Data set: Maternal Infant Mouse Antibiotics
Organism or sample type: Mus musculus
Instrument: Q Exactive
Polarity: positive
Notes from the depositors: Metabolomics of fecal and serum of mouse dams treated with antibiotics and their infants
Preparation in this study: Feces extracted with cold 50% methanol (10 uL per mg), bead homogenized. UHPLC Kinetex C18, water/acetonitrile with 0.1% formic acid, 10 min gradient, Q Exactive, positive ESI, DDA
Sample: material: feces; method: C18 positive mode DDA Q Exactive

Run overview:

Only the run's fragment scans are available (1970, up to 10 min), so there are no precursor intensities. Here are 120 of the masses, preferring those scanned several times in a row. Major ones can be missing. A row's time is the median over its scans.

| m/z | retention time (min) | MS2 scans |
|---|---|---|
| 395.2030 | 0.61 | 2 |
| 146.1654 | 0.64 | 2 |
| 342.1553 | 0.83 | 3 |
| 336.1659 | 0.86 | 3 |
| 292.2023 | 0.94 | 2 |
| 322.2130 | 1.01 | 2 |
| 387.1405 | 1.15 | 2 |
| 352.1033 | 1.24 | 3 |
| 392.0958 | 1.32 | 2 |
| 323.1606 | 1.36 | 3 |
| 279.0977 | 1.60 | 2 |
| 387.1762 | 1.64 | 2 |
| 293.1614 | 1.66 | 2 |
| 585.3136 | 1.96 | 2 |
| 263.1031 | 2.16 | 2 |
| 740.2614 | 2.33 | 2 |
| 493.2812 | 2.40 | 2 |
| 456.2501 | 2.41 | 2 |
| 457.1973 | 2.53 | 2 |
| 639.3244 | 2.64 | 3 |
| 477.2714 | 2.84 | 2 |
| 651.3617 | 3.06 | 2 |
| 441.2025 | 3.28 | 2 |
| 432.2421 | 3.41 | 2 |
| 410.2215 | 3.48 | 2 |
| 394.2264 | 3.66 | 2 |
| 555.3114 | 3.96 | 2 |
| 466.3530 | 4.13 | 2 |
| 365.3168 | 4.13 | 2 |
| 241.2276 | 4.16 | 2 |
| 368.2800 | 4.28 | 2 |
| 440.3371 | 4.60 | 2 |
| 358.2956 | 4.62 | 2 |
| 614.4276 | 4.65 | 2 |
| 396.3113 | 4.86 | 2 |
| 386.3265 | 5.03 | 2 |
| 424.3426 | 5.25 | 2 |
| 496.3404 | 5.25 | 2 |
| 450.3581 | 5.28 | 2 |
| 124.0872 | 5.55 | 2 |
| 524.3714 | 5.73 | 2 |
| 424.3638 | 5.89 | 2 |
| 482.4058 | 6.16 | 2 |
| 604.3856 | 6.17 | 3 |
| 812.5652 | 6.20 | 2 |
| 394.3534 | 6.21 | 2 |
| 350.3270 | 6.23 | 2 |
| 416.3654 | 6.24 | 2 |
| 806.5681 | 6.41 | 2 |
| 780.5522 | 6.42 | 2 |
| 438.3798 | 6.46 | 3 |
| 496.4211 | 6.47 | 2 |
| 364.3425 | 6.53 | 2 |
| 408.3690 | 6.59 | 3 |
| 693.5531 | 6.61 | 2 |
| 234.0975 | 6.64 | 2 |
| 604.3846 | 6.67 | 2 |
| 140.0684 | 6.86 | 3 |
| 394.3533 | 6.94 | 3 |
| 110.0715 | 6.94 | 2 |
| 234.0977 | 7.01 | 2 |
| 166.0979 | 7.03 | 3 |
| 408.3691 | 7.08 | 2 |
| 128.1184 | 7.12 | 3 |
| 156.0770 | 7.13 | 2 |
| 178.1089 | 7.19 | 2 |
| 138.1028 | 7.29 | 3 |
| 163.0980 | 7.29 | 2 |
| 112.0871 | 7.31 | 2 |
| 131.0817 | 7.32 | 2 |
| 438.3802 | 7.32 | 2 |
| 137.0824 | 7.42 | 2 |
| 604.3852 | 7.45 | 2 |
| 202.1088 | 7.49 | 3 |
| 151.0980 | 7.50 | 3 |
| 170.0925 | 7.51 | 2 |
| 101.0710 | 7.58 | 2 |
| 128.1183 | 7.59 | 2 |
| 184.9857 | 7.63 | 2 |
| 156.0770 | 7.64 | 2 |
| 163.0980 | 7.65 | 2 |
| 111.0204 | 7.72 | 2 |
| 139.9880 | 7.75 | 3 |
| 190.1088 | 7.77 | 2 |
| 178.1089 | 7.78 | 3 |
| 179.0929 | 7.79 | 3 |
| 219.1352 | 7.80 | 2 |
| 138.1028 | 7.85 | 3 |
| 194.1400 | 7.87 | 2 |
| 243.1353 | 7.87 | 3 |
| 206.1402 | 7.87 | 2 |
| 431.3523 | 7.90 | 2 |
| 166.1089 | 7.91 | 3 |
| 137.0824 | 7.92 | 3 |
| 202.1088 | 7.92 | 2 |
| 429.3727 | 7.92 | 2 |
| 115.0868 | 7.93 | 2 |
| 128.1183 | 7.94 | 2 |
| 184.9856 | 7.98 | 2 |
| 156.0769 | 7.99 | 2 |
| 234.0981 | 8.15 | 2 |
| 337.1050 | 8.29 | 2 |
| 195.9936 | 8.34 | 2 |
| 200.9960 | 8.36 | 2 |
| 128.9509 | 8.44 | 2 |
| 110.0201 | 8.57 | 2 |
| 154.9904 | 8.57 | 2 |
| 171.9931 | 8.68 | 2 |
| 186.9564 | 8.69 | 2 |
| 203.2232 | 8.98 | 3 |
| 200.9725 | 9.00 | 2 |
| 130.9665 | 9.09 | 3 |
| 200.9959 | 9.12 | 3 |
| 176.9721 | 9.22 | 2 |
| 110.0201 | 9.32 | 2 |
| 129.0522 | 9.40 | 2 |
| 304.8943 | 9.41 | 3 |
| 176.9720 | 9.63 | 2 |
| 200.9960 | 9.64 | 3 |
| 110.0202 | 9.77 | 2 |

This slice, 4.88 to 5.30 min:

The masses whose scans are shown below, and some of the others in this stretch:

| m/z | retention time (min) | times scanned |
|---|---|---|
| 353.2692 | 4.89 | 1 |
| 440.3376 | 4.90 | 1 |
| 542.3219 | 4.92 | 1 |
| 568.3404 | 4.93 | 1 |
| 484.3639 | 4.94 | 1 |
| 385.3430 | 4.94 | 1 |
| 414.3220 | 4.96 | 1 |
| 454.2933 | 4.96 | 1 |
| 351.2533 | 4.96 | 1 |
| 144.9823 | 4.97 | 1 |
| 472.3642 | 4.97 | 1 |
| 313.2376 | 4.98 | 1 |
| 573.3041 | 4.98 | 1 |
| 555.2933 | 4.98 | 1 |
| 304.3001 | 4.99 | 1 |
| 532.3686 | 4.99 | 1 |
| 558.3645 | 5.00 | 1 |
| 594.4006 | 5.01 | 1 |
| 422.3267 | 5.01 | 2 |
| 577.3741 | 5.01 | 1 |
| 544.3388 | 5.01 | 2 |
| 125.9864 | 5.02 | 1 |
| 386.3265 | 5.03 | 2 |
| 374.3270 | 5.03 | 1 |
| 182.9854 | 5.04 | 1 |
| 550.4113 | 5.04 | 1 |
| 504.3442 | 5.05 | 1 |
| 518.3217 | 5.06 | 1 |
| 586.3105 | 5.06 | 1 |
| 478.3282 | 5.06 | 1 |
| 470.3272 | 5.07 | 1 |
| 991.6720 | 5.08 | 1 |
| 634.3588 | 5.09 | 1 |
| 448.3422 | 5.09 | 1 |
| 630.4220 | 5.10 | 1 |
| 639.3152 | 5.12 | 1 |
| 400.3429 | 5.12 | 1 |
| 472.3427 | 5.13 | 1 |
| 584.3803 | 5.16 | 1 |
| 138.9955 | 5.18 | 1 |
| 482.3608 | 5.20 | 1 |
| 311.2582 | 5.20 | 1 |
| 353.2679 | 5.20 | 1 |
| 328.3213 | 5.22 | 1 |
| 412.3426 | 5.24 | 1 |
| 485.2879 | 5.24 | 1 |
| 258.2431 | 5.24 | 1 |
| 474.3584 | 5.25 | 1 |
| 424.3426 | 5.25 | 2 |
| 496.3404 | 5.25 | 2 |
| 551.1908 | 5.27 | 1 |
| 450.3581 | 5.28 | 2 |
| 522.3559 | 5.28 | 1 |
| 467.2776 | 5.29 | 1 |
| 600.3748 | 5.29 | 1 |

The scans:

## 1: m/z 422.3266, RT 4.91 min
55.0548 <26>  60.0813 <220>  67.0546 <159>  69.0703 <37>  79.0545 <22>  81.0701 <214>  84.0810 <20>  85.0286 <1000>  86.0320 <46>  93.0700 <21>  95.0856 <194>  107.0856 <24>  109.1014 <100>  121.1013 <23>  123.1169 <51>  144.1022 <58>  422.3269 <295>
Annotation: [M+H]+ of CAR 18:3, C25H43NO4 (rule-based lipid annotation).
Fragment ions:
  60.0813: C3H10N+
  67.0546: C5H7+
  81.0701: C6H9+
  85.0286: C4H5O2+
  95.0856: C7H11+
  109.1014: C8H13+
  123.1169: C9H15+
  144.1022: C7H14NO2+
  422.3269: C25H44NO4+ (precursor)

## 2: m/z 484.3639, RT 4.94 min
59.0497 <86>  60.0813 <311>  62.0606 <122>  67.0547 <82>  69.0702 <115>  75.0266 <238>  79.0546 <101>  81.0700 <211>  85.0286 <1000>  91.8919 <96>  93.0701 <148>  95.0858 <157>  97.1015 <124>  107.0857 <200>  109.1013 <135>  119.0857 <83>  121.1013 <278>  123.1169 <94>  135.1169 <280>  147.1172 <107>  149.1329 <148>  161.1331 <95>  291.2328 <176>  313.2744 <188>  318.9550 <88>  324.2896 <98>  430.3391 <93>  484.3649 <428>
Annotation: [M+H]+ of CAR 20:2;O2, C27H49NO6 (rule-based lipid annotation).
Fragment ions:
  59.0497: C3H7O+
  60.0813: C3H10N+
  62.0606: C2H8NO+
  67.0547: C5H7+
  69.0702: C5H9+
  79.0546: C6H7+
  81.0700: C6H9+
  85.0286: C4H5O2+
  93.0701: C7H9+
  95.0858: C7H11+
  97.1015: C7H13+
  107.0857: C8H11+
  109.1013: C8H13+
  119.0857: C9H11+
  121.1013: C9H13+
  123.1169: C9H15+
  135.1169: C10H15+
  147.1172: C11H15+
  149.1329: C11H17+
  161.1331: C12H17+
  291.2328: C19H31O2+ (C8H19NO4 lost)
  313.2744: C19H37O3+ (C8H13NO3 lost)
  324.2896: C20H38NO2+ (C7H12O4 lost)
  484.3649: C27H50NO6+ (precursor)

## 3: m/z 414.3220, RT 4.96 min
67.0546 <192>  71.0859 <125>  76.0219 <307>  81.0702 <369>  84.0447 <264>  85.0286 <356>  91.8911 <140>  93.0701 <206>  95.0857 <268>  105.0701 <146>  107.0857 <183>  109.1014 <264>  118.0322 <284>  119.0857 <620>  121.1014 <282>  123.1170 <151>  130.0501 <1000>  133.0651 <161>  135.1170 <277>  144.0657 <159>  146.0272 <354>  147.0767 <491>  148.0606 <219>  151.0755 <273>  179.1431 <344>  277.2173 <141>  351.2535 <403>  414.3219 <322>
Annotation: Likely Glu-C18:0, CCCCCCCCCCCCCCCCCC(=O)NC(CCC(=O)O)C(=O)O or a close isomer (C23H43NO5, [M+H]+). This scan alone may not settle the call.
Ranked candidates for C23H43NO5 [M+H]+:
  Glu-C18:0, CCCCCCCCCCCCCCCCCC(=O)NC(CCC(=O)O)C(=O)O: 25%
  other: 75%
Fragment ions:
  67.0546: C5H7+
  71.0859: C5H11+
  81.0702: C6H9+
  84.0447: C4H6NO+
  85.0286: C4H5O2+
  93.0701: C7H9+
  95.0857: C7H11+
  105.0701: C8H9+
  107.0857: C8H11+
  109.1014: C8H13+
  119.0857: C9H11+
  121.1014: C9H13+
  123.1170: C9H15+
  130.0501: C5H8NO3+
  133.0651: C9H9O+
  135.1170: C10H15+
  144.0657: C6H10NO3+
  148.0606: C5H10NO4+
  151.0755: C9H11O2+
  179.1431: C12H19O+
  351.2535: C21H35O4+
  414.3219: C23H44NO5+ (precursor)

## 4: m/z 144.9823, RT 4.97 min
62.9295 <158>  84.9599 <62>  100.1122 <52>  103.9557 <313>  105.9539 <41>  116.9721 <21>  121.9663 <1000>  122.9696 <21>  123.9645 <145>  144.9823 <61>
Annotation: Reads as inorganic or metal-containing ion.

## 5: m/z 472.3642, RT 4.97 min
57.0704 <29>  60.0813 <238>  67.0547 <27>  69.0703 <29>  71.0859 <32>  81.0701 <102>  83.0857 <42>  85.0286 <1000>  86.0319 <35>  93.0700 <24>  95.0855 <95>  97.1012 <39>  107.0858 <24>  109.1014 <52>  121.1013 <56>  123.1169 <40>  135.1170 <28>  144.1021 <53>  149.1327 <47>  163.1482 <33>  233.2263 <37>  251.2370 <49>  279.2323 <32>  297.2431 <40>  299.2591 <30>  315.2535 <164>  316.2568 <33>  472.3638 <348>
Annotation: acylcarnitine; CAR 19:1;O2; C26H49NO6; [M+H]+.
Fragment ions:
  60.0813: C3H10N+
  81.0701: C6H9+
  83.0857: C6H11+
  85.0286: C4H5O2+
  95.0855: C7H11+
  109.1014: C8H13+
  121.1013: C9H13+
  144.1021: C7H14NO2+
  149.1327: C11H17+
  251.2370: C17H31O+
  315.2535: C18H35O4+ (C8H15NO2 lost)
  472.3638: C26H50NO6+ (precursor)

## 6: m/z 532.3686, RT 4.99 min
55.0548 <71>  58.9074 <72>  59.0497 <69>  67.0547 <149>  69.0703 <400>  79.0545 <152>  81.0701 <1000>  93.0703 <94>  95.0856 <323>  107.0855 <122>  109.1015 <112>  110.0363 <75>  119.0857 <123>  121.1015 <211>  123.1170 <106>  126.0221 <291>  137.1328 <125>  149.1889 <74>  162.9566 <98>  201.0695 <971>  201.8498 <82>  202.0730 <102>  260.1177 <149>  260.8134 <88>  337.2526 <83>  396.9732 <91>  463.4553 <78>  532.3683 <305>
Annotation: Small ions: 137.1328 C10H17+, 123.1170 C9H15+, 121.1015 C9H13+, 119.0857 C9H11+, 109.1015 C8H13+, 107.0855 C8H11+, 95.0856 C7H11+, 93.0703 C7H9+, 81.0701 C6H9+, 79.0545 C6H7+, 69.0703 C5H9+, 67.0547 C5H7+.

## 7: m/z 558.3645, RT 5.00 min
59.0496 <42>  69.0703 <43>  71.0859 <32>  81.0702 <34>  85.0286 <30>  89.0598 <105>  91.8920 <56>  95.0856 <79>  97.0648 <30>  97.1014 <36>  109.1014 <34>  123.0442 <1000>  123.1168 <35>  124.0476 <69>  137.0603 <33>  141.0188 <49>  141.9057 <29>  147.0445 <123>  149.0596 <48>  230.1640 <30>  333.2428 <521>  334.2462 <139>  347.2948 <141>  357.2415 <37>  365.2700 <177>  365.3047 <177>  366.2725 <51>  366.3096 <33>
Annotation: Ion C29H52NO9+, likely [M+NH4]+ of C29H48O9; structure open.
Fragment ions:
  59.0496: C3H7O+
  69.0703: C5H9+
  89.0598: C4H9O2+
  95.0856: C7H11+
  123.0442: C7H7O2+
  141.0188: C6H5O4+
  147.0445: C9H7O2+
  149.0596: C9H9O2+
  333.2428: C21H33O3+
  347.2948: C23H39O2+
  365.2700: C22H37O4+ (C7H15NO5 lost)
  365.3047: C23H41O3+ (C6H11NO6 lost)

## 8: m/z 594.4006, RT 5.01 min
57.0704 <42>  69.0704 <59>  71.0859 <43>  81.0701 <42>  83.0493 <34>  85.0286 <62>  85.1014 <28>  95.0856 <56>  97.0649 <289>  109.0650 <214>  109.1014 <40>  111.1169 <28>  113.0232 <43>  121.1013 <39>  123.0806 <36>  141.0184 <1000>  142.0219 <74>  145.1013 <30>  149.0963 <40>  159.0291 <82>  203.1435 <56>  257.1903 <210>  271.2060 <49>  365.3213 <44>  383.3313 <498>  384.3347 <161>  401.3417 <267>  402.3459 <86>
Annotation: Ion C33H56NO8+, likely [M+NH4]+ of C33H52O8; structure open. Likely class: Steroids and steroid derivatives.
Fragment ions:
  57.0704: C4H9+
  69.0704: C5H9+
  71.0859: C5H11+
  81.0701: C6H9+
  85.0286: C4H5O2+
  95.0856: C7H11+
  97.0649: C6H9O+
  109.0650: C7H9O+
  109.1014: C8H13+
  113.0232: C5H5O3+
  141.0184: C6H5O4+
  149.0963: C10H13O+
  159.0291: C6H7O5+
  203.1435: C14H19O+
  257.1903: C18H25O+
  271.2060: C19H27O+
  365.3213: C27H41+
  383.3313: C27H43O+
  401.3417: C27H45O2+ (C6H11NO6 lost)

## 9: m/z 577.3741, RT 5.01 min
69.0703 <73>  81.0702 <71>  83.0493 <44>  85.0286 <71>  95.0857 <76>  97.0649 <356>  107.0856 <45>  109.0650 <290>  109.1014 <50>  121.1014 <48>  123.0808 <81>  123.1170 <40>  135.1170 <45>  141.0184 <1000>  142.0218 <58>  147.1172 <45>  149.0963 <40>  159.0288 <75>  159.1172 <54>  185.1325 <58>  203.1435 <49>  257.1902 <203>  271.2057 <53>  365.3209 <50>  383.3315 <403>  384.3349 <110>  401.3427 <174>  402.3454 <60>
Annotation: Appears at about the same time as scan 8, and the two masses fit one molecule, C33H52O8, as [M+NH4]+ there and [M+H]+ here. So this ion is probably C33H53O8+.
Fragment ions:
  69.0703: C5H9+
  81.0702: C6H9+
  83.0493: C5H7O+
  85.0286: C4H5O2+
  95.0857: C7H11+
  97.0649: C6H9O+
  107.0856: C8H11+
  109.0650: C7H9O+
  109.1014: C8H13+
  121.1014: C9H13+
  123.0808: C8H11O+
  123.1170: C9H15+
  135.1170: C10H15+
  141.0184: C6H5O4+
  147.1172: C11H15+
  159.0288: C6H7O5+
  159.1172: C12H15+
  185.1325: C14H17+
  203.1435: C14H19O+
  257.1902: C18H25O+
  271.2057: C19H27O+
  365.3209: C27H41+
  383.3315: C27H43O+ (C6H10O7 lost)
  401.3427: C27H45O2+ (C6H8O6 lost)

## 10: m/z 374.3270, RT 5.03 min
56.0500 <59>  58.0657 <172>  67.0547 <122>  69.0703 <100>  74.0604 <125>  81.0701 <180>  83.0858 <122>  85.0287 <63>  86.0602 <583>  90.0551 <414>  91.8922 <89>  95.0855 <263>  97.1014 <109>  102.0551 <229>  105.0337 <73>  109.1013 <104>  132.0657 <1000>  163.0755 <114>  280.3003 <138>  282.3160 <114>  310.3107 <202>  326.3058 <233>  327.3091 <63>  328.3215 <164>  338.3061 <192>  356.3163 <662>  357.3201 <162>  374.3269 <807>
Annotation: Ion C21H44NO4+, likely [M+H]+ of C21H43NO4; structure open. Likely class: Carboxylic acids and derivatives.
Ranked candidates for C21H43NO4 [M+H]+:
  CCCCCCCCCCCCCCCC(O)C(CO)NC(C)C(=O)O (in silico): 20%
  other: 80%
Fragment ions:
  56.0500: C3H6N+
  58.0657: C3H8N+
  67.0547: C5H7+
  69.0703: C5H9+
  74.0604: C3H8NO+
  81.0701: C6H9+
  83.0858: C6H11+
  85.0287: C4H5O2+
  86.0602: C4H8NO+
  90.0551: C3H8NO2+
  95.0855: C7H11+
  97.1014: C7H13+
  102.0551: C4H8NO2+
  105.0337: C7H5O+
  109.1013: C8H13+
  132.0657: C5H10NO3+
  280.3003: C19H38N+ (C2H6O4 lost)
  282.3160: C19H40N+ (C2H4O4 lost)
  310.3107: C20H40NO+ (CH2O2 + H2O lost)
  326.3058: C20H40NO2+ (CH4O2 lost)
  328.3215: C20H42NO2+ (CH2O2 lost)
  338.3061: C21H40NO2+ (2 H2O lost)
  356.3163: C21H42NO3+ (H2O lost)
  374.3269: C21H44NO4+ (precursor)

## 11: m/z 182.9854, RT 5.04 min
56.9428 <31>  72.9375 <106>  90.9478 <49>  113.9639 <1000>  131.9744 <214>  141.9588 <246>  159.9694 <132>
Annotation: Reads as inorganic or metal-containing ion.

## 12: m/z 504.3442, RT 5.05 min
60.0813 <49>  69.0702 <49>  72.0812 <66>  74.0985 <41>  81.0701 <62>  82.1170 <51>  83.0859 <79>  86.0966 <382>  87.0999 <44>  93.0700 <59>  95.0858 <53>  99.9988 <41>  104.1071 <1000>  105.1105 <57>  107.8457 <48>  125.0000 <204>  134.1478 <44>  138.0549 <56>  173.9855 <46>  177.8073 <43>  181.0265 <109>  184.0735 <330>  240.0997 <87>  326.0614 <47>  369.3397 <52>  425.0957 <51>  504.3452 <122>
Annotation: Ion C26H51NO6P+, likely [M+H]+ of C26H50NO6P; structure open. Likely class: Glycerophospholipids.
Fragment ions:
  60.0813: C3H10N+
  69.0702: C5H9+
  72.0812: C4H10N+
  81.0701: C6H9+
  83.0859: C6H11+
  86.0966: C5H12N+
  93.0700: C7H9+
  95.0858: C7H11+
  104.1071: C5H14NO+
  125.0000: C2H6O4P+
  138.0549: C7H8NO2+
  181.0265: C5H10O5P+
  184.0735: C5H15NO4P+
  240.0997: C8H19NO5P+
  504.3452: C26H51NO6P+ (precursor)

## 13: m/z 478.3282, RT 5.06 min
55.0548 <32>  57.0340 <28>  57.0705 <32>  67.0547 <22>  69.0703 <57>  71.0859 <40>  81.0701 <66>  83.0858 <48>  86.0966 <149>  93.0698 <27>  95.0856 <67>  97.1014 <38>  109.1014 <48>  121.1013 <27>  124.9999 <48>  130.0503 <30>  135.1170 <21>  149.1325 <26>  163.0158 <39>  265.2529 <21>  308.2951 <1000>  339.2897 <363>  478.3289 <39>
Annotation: Tentative composition C24H49NO6P+.
Fragment ions:
  69.0703: C5H9+
  71.0859: C5H11+
  81.0701: C6H9+
  83.0858: C6H11+
  86.0966: C5H12N+
  95.0856: C7H11+
  109.1014: C8H13+
  124.9999: C2H6O4P+
  308.2951: C20H38NO+ (C4H11O5P lost)
  339.2897: C21H39O3+ (C3H10NO3P lost)
  478.3289: C24H49NO6P+ (precursor)

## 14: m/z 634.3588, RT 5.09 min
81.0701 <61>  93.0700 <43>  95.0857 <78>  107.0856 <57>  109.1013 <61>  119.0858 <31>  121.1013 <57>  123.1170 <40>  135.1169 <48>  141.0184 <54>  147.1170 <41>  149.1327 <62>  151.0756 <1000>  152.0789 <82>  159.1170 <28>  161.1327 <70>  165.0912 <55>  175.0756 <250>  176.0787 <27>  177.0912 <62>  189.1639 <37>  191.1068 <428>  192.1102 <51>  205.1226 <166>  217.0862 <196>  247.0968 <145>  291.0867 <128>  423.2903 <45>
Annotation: Ion C34H52NO10+, likely [M+NH4]+ of C34H48O10; structure open.
Fragment ions:
  81.0701: C6H9+
  93.0700: C7H9+
  95.0857: C7H11+
  107.0856: C8H11+
  109.1013: C8H13+
  121.1013: C9H13+
  135.1169: C10H15+
  141.0184: C6H5O4+
  147.1170: C11H15+
  149.1327: C11H17+
  151.0756: C9H11O2+
  161.1327: C12H17+
  165.0912: C10H13O2+
  175.0756: C11H11O2+
  177.0912: C11H13O2+
  191.1068: C12H15O2+
  205.1226: C13H17O2+
  217.0862: C13H13O3+
  247.0968: C14H15O4+
  291.0867: C15H15O6+
  423.2903: C28H39O3+

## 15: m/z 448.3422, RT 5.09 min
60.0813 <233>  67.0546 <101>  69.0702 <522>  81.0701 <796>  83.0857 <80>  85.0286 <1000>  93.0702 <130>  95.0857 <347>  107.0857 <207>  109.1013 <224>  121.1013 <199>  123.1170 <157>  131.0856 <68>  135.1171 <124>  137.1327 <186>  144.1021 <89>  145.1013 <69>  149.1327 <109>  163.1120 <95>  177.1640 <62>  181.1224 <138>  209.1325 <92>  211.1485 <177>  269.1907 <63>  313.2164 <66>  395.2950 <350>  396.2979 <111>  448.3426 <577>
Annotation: Composition C27H46NO4+; not identified further. Likely class: Fatty Acyls.
Fragment ions:
  60.0813: C3H10N+
  67.0546: C5H7+
  69.0702: C5H9+
  81.0701: C6H9+
  83.0857: C6H11+
  85.0286: C4H5O2+
  93.0702: C7H9+
  95.0857: C7H11+
  107.0857: C8H11+
  109.1013: C8H13+
  121.1013: C9H13+
  123.1170: C9H15+
  131.0856: C10H11+
  135.1171: C10H15+
  137.1327: C10H17+
  144.1021: C7H14NO2+
  145.1013: C11H13+
  149.1327: C11H17+
  163.1120: C11H15O+
  177.1640: C13H21+
  181.1224: C11H17O2+
  209.1325: C16H17+
  211.1485: C16H19+
  395.2950: C27H39O2+ (2 H2O + NH3 lost)
  448.3426: C27H46NO4+ (precursor)

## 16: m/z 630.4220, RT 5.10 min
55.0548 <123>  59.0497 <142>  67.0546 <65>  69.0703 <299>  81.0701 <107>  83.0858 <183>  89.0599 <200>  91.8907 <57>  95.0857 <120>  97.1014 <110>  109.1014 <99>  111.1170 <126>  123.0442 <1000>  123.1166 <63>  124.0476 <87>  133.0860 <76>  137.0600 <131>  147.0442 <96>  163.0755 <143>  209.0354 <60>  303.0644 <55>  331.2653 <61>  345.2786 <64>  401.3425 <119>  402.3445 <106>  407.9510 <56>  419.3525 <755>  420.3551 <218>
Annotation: Tentative composition C33H60NO10+. Another ion of the same compound would help confirm this.
Fragment ions:
  55.0548: C4H7+
  59.0497: C3H7O+
  67.0546: C5H7+
  69.0703: C5H9+
  81.0701: C6H9+
  83.0858: C6H11+
  89.0599: C4H9O2+
  95.0857: C7H11+
  97.1014: C7H13+
  109.1014: C8H13+
  111.1170: C8H15+
  123.0442: C7H7O2+
  123.1166: C9H15+
  133.0860: C6H13O3+
  137.0600: C8H9O2+
  147.0442: C9H7O2+
  163.0755: C10H11O2+
  345.2786: C23H37O2+
  401.3425: C27H45O2+
  419.3525: C27H47O3+

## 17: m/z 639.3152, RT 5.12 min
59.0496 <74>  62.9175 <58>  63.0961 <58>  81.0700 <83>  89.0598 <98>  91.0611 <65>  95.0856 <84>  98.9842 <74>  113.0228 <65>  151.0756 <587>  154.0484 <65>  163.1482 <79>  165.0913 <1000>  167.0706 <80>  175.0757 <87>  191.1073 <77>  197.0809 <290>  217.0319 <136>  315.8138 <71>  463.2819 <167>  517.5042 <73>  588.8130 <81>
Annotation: Appears at about the same time as scan 14, and together they fit one molecule, C34H48O10, as [M+NH4]+ there and [M+Na]+ here. Going by this scan only: Mass differences fit C6H8O6 to 463.2819. Small ions: 167.0706 C9H11O3+, 165.0913 C10H13O2+, 163.1482 C12H19+, 151.0756 C9H11O2+, 95.0856 C7H11+, 89.0598 C4H9O2+, 81.0700 C6H9+, 59.0496 C3H7O+. Candidate ion formulas, none certain: C34H48NaO10+, score 0.14.

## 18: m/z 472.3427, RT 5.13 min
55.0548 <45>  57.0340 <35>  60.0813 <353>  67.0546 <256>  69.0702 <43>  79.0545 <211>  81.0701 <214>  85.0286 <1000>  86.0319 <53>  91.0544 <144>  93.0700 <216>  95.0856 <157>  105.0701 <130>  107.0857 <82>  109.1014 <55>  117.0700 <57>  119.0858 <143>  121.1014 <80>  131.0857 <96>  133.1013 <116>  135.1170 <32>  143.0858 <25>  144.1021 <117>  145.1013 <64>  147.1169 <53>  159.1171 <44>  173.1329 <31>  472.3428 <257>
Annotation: Composition C29H46NO4+; not identified further. Likely class: Fatty Acyls.
Fragment ions:
  55.0548: C4H7+
  60.0813: C3H10N+
  67.0546: C5H7+
  69.0702: C5H9+
  79.0545: C6H7+
  81.0701: C6H9+
  85.0286: C4H5O2+
  91.0544: C7H7+
  93.0700: C7H9+
  95.0856: C7H11+
  105.0701: C8H9+
  107.0857: C8H11+
  109.1014: C8H13+
  117.0700: C9H9+
  119.0858: C9H11+
  121.1014: C9H13+
  131.0857: C10H11+
  133.1013: C10H13+
  144.1021: C7H14NO2+
  145.1013: C11H13+
  147.1169: C11H15+
  159.1171: C12H15+
  472.3428: C29H46NO4+ (precursor)

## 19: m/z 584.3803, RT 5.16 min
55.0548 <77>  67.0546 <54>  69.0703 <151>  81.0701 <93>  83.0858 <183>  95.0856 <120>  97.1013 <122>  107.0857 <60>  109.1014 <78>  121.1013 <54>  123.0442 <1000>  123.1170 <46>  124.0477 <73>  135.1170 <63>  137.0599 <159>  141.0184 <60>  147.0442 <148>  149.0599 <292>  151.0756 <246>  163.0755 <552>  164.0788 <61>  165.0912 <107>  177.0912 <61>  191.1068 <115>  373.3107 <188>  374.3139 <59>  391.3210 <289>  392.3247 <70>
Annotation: Ion C31H54NO9+, likely [M+NH4]+ of C31H50O9; structure open.
Fragment ions:
  55.0548: C4H7+
  67.0546: C5H7+
  69.0703: C5H9+
  81.0701: C6H9+
  83.0858: C6H11+
  95.0856: C7H11+
  97.1013: C7H13+
  107.0857: C8H11+
  109.1014: C8H13+
  121.1013: C9H13+
  123.0442: C7H7O2+
  123.1170: C9H15+
  135.1170: C10H15+
  137.0599: C8H9O2+
  141.0184: C6H5O4+
  147.0442: C9H7O2+
  149.0599: C9H9O2+
  151.0756: C9H11O2+
  163.0755: C10H11O2+
  165.0912: C10H13O2+
  177.0912: C11H13O2+
  191.1068: C12H15O2+
  373.3107: C25H41O2+
  391.3210: C25H43O3+ (C6H11NO6 lost)

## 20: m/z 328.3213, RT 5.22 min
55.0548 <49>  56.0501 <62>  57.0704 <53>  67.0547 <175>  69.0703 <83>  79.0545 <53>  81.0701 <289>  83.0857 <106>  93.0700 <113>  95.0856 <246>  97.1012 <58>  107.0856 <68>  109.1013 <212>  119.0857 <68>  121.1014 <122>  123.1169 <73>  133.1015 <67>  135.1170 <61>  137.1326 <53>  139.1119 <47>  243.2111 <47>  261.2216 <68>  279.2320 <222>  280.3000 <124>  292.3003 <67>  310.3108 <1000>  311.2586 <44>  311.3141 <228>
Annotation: Ion C20H42NO2+, likely [M+H]+ of C20H41NO2; structure open.
Fragment ions:
  55.0548: C4H7+
  56.0501: C3H6N+
  57.0704: C4H9+
  67.0547: C5H7+
  69.0703: C5H9+
  79.0545: C6H7+
  81.0701: C6H9+
  83.0857: C6H11+
  93.0700: C7H9+
  95.0856: C7H11+
  97.1012: C7H13+
  107.0856: C8H11+
  109.1013: C8H13+
  119.0857: C9H11+
  121.1014: C9H13+
  123.1169: C9H15+
  133.1015: C10H13+
  135.1170: C10H15+
  137.1326: C10H17+
  139.1119: C9H15O+
  280.3000: C19H38N+ (CH4O2 lost)
  292.3003: C20H38N+ (2 H2O lost)
  310.3108: C20H40NO+ (H2O lost)

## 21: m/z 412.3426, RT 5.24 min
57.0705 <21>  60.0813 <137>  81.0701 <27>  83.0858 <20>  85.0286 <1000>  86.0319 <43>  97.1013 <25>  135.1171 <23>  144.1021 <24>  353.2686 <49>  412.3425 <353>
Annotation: [M+H]+ of CAR 17:1, C24H45NO4 (rule-based lipid annotation).
Fragment ions:
  60.0813: C3H10N+
  85.0286: C4H5O2+
  353.2686: C21H37O4+ (C3H9N lost)
  412.3425: C24H46NO4+ (precursor)

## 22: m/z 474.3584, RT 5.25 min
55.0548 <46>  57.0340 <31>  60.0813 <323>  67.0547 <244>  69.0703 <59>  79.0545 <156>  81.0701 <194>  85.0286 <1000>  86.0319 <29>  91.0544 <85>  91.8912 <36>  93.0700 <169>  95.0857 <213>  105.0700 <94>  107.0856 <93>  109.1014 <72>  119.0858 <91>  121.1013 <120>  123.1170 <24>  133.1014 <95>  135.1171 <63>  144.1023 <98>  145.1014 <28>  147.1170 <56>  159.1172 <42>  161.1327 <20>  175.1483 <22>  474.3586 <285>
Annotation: Composition C29H48NO4+; not identified further.
Fragment ions:
  55.0548: C4H7+
  60.0813: C3H10N+
  67.0547: C5H7+
  69.0703: C5H9+
  79.0545: C6H7+
  81.0701: C6H9+
  85.0286: C4H5O2+
  91.0544: C7H7+
  93.0700: C7H9+
  95.0857: C7H11+
  105.0700: C8H9+
  107.0856: C8H11+
  109.1014: C8H13+
  119.0858: C9H11+
  121.1013: C9H13+
  133.1014: C10H13+
  135.1171: C10H15+
  144.1023: C7H14NO2+
  147.1170: C11H15+
  159.1172: C12H15+
  474.3586: C29H48NO4+ (precursor)

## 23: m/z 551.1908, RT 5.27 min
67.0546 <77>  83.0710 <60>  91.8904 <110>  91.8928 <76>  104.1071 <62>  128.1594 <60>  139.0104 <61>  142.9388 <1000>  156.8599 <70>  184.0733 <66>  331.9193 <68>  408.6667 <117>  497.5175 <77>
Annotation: Small ions: 104.1071 C5H14NO+, 67.0546 C5H7+.

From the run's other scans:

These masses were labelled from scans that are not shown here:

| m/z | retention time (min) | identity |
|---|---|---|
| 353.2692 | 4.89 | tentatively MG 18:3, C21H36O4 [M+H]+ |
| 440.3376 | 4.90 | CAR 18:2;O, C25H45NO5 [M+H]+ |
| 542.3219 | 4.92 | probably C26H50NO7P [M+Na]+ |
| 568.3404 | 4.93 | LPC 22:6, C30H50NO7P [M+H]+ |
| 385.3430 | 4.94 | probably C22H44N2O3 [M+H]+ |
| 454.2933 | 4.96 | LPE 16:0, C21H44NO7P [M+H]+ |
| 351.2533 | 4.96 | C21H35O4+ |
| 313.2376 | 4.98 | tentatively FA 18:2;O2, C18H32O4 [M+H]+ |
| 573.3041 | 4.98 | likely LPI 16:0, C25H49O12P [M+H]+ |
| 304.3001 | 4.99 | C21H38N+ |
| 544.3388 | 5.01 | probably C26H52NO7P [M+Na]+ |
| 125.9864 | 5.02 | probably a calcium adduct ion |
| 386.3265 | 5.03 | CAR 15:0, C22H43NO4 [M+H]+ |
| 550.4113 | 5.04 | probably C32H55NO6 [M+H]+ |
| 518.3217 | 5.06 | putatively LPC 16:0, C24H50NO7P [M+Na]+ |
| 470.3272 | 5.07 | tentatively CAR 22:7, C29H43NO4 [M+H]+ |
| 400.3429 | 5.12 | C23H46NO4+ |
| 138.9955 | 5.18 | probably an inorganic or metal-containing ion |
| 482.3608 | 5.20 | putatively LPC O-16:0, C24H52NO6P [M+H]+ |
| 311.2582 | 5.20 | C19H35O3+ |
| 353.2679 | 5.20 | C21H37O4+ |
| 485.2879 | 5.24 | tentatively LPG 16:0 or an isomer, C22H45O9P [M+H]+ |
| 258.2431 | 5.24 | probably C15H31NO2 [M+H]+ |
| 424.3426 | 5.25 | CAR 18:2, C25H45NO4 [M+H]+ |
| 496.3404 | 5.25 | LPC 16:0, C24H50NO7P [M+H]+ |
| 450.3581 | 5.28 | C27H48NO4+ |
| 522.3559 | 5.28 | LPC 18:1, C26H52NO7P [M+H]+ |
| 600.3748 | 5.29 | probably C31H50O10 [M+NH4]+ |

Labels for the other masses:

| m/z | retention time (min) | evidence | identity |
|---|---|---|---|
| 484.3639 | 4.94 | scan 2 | CAR 20:2;O2, C27H49NO6 [M+H]+ |
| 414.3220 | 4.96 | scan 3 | likely Glu-C18:0 or an isomer, C23H43NO5 [M+H]+ |
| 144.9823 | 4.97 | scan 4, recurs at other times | probably an inorganic or metal-containing ion (perhaps background, or a peak's tail) |
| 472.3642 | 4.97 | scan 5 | CAR 19:1;O2, C26H49NO6 [M+H]+ |
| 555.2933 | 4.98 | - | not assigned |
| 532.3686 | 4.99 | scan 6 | not assigned |
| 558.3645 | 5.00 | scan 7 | probably C29H48O9 [M+NH4]+ |
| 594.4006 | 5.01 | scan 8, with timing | probably [M+NH4]+ of the molecule that gives 577.3741 (C33H52O8) |
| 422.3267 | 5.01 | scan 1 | CAR 18:3, C25H43NO4 [M+H]+ |
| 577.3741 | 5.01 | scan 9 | probably C33H52O8 [M+H]+ |
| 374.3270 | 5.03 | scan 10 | probably C21H43NO4 [M+H]+ |
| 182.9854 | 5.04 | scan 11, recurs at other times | probably an inorganic or metal-containing ion (perhaps background, or a peak's tail) |
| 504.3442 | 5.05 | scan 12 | probably C26H50NO6P [M+H]+ |
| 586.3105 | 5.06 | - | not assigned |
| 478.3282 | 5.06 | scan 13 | tentatively C24H49NO6P+ |
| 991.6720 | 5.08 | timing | probably [2M+H]+ of the molecule that gives 518.3217 (putatively LPC 16:0) |
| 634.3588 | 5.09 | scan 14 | probably C34H48O10 [M+NH4]+ |
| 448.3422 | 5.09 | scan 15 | C27H46NO4+ |
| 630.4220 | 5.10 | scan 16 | tentatively C33H60NO10+ |
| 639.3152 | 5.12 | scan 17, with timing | probably [M+Na]+ of the molecule that gives 634.3588 (C34H48O10) |
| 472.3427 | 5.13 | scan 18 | C29H46NO4+ |
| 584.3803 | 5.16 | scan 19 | probably C31H50O9 [M+NH4]+ |
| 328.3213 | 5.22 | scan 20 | probably C20H41NO2 [M+H]+ |
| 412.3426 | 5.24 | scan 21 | CAR 17:1, C24H45NO4 [M+H]+ |
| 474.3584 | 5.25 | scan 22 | C29H48NO4+ |
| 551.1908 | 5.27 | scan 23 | not assigned |
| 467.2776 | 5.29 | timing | probably [M+H-H2O]+ of the molecule that gives 485.2879 (tentatively LPG 16:0 or an isomer) |

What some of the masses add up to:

- At 5.01 min, 2 masses probably come from one molecule, C33H52O8: 577.3741 [M+H]+ and 594.4006 [M+NH4]+.
- At 5.06 min, 2 masses probably come from one molecule, putatively LPC 16:0 (C24H50NO7P): 518.3217 [M+Na]+ and 991.6720 [2M+H]+.
- At 5.09 min, 2 masses probably come from one molecule, C34H48O10: 634.3588 [M+NH4]+ and 639.3152 [M+Na]+.
- At 5.24 min, 2 masses probably come from one molecule, tentatively LPG 16:0 or an isomer (C22H45O9P): 485.2879 [M+H]+ and 467.2776 [M+H-H2O]+.